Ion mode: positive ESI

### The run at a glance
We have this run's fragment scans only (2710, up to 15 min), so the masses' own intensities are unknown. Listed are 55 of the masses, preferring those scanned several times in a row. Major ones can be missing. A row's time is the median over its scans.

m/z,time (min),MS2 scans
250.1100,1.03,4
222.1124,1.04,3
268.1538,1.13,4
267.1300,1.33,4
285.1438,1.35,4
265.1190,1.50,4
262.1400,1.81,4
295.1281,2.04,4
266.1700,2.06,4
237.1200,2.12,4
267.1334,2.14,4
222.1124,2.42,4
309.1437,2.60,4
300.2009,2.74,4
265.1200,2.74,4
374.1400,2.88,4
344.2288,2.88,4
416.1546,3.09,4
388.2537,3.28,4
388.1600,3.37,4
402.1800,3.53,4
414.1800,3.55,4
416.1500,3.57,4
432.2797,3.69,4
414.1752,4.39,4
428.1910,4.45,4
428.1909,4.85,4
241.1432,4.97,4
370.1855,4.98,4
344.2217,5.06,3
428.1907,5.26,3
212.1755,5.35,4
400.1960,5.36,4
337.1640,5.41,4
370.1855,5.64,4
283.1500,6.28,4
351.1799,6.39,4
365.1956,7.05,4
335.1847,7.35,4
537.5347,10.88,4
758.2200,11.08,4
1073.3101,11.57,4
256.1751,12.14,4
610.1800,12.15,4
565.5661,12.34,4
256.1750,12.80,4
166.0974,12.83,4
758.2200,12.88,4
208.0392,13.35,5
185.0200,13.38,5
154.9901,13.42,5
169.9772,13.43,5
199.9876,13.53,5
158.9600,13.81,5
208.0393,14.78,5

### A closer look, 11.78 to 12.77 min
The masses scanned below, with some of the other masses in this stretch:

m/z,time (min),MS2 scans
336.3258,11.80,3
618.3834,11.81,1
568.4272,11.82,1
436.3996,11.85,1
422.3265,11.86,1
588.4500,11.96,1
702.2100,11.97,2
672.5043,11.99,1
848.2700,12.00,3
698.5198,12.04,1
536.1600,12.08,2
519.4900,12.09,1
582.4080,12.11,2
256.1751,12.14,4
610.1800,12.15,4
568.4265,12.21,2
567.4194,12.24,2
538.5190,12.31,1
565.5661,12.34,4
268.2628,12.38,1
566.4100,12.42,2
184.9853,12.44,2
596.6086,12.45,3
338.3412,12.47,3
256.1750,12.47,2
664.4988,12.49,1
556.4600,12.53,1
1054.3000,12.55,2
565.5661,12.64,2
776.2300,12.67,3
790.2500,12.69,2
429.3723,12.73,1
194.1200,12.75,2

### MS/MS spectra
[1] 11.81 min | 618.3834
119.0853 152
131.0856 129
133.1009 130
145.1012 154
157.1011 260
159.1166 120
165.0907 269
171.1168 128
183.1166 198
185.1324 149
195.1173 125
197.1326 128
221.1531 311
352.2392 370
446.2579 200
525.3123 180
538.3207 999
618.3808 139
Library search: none. No formula scored well. By mass alone: 171.1168 C13H15+, 165.0907 C10H13O2+, 157.1011 C12H13+, 131.0856 C10H11+, 119.0853 C9H11+.

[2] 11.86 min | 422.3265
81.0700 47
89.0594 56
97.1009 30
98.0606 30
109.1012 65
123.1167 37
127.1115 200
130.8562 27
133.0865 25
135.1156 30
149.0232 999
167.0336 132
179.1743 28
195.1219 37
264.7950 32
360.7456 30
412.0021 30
Best ion formula, uncertain: C25H44NO4+. Likely class: Benzene and substituted derivatives.
Peak assignments: 81.0700 C6H9+ | 109.1012 C8H13+ | 127.1115 C8H15O+ | 149.0232 C8H5O3+ | 167.0336 C8H7O4+

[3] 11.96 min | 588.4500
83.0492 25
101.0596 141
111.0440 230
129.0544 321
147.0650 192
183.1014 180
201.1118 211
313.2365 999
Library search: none. No formula scored well. By mass alone: 147.0650 C6H11O4+, 129.0544 C6H9O3+, 111.0440 C6H7O2+, 101.0596 C5H9O2+.

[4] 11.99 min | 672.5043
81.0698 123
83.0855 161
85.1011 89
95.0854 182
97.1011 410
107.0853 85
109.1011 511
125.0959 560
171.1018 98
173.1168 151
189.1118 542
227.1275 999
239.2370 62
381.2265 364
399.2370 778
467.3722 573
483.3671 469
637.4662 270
Best ion formula, uncertain: C37H70NO9+.
Peak assignments: 81.0698 C6H9+ | 83.0855 C6H11+ | 85.1011 C6H13+ | 95.0854 C7H11+ | 97.1011 C7H13+ | 107.0853 C8H11+ | 109.1011 C8H13+ | 125.0959 C8H13O+ | 171.1018 C9H15O3+ | 173.1168 C9H17O3+ | 189.1118 C9H17O4+ | 227.1275 C12H19O4+ | 239.2370 C16H31O+ | 399.2370 C21H35O7+ | 467.3722 C28H51O5+ | 483.3671 C28H51O6+ loss of C9H19NO3 | 637.4662 C37H65O8+ loss of H2O + NH3

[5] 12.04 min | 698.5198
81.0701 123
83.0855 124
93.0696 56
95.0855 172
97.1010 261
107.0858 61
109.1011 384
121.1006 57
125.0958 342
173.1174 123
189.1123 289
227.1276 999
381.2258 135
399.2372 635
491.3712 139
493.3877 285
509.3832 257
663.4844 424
Best ion formula, uncertain: C39H72NO9+.
Peak assignments: 81.0701 C6H9+ | 83.0855 C6H11+ | 93.0696 C7H9+ | 95.0855 C7H11+ | 97.1010 C7H13+ | 107.0858 C8H11+ | 109.1011 C8H13+ | 125.0958 C8H13O+ | 173.1174 C9H17O3+ | 189.1123 C9H17O4+ | 227.1276 C12H19O4+ | 381.2258 C21H33O6+ | 399.2372 C21H35O7+ | 491.3712 C30H51O5+ | 493.3877 C30H53O5+ | 509.3832 C30H53O6+ loss of C9H19NO3

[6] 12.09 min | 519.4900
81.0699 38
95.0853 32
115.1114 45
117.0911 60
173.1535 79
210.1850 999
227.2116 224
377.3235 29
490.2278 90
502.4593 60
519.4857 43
The ion is C33H63N2O2+.
Peak assignments: 115.1114 C7H15O+ | 117.0911 C6H13O2+ | 173.1535 C10H21O2+ | 210.1850 C13H24NO+ | 227.2116 C13H27N2O+ | 502.4593 C33H60NO2+ loss of NH3 | 519.4857 precursor

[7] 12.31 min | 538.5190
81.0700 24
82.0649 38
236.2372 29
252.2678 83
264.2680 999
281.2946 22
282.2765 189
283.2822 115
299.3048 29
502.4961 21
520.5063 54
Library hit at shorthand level: Cer 18:1;O2/16:0 | C34H67NO3 | [M+H]+.
Peak assignments: 81.0700 C6H9+ | 82.0649 C5H8N+ | 252.2678 C17H34N+ | 264.2680 C18H34N+ | 502.4961 C34H64NO+ loss of 2 H2O | 520.5063 C34H66NO2+ loss of H2O

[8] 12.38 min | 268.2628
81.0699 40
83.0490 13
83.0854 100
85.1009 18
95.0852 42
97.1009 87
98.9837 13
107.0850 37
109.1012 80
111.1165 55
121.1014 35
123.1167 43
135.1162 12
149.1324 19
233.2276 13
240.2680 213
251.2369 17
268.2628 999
The ion is C17H34NO+.
Peak assignments: 81.0699 C6H9+ loss of C11H25NO | 83.0490 C5H7O+ loss of C12H27N | 83.0854 C6H11+ loss of C11H23NO | 85.1009 C6H13+ loss of C11H21NO | 95.0852 C7H11+ loss of C10H23NO | 97.1009 C7H13+ loss of C10H21NO | 107.0850 C8H11+ | 109.1012 C8H13+ loss of C9H21NO | 111.1165 C8H15+ loss of C9H19NO | 123.1167 C9H15+ loss of C8H19NO | 135.1162 C10H15+ | 240.2680 C16H34N+ loss of CO | 251.2369 C17H31O+ loss of NH3 | 268.2628 precursor

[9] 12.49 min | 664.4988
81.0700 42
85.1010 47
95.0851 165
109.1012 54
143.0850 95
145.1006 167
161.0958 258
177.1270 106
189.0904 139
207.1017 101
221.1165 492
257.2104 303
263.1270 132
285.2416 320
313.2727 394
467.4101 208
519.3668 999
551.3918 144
Level 3: MGDG 12:0_14:0 | C35H66O10 | [M+NH4]+.
Peak assignments: 81.0700 C6H9+ | 85.1010 C6H13+ | 95.0851 C7H11+ | 109.1012 C8H13+ | 143.0850 C11H11+ | 161.0958 C11H13O+ | 177.1270 C12H17O+ | 189.0904 C12H13O2+ | 207.1017 C12H15O3+ | 221.1165 C13H17O3+ | 257.2104 C15H29O3+ | 263.1270 C15H19O4+ | 285.2416 C17H33O3+ | 313.2727 C19H37O3+ | 467.4101 C29H55O4+ loss of C6H15NO6 | 551.3918 C32H55O7+

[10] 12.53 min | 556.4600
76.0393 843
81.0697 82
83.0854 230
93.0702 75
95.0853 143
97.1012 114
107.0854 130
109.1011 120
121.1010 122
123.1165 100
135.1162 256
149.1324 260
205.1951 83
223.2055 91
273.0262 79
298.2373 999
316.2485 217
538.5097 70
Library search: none. No formula scored well. By mass alone: 149.1324 C11H17+, 135.1162 C10H15+, 123.1165 C9H15+, 109.1011 C8H13+, 107.0854 C8H11+, 97.1012 C7H13+, 95.0853 C7H11+, 93.0702 C7H9+, 83.0854 C6H11+, 81.0697 C6H9+, 76.0393 C2H6NO2+.

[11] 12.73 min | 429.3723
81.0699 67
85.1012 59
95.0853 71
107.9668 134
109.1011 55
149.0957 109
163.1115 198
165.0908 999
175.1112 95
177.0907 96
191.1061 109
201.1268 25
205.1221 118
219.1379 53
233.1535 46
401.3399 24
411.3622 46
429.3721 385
The ion is C29H49O2+. Likely class: Prenol lipids.
Peak assignments: 81.0699 C6H9+ | 85.1012 C6H13+ | 95.0853 C7H11+ | 109.1011 C8H13+ | 149.0957 C10H13O+ | 163.1115 C11H15O+ | 165.0908 C10H13O2+ | 175.1112 C12H15O+ | 177.0907 C11H13O2+ | 191.1061 C12H15O2+ | 205.1221 C13H17O2+ | 219.1379 C14H19O2+ | 233.1535 C15H21O2+ loss of C14H28 | 411.3622 C29H47O+ loss of H2O | 429.3721 precursor

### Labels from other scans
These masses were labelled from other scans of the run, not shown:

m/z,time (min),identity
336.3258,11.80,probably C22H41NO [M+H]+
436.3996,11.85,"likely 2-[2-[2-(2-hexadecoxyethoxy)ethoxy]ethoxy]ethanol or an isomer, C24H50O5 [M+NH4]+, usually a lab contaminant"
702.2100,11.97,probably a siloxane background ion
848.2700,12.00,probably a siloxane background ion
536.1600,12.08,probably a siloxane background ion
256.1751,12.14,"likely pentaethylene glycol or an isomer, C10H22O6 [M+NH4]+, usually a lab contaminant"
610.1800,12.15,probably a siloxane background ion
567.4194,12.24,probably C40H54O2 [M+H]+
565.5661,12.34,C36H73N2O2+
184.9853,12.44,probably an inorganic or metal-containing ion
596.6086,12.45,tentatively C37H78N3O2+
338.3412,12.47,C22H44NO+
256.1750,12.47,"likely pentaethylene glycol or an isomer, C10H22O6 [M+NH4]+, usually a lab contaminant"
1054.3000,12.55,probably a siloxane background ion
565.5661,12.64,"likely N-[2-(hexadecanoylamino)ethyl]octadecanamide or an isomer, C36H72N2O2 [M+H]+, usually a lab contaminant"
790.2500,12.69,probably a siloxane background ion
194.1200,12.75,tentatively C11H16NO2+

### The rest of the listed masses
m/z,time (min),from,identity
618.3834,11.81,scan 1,no label
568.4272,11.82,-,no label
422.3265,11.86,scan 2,tentatively C25H44NO4+
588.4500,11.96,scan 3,no label
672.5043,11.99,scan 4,tentatively C37H70NO9+
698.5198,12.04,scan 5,tentatively C39H72NO9+
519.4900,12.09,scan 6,C33H63N2O2+
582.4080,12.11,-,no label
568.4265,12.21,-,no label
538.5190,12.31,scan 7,"putatively Cer 18:1;O2/16:0, C34H67NO3 [M+H]+"
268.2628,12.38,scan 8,C17H34NO+
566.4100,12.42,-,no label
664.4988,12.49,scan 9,"MGDG 12:0_14:0, C35H66O10 [M+NH4]+"
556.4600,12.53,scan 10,no label
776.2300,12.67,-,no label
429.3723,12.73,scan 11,C29H49O2+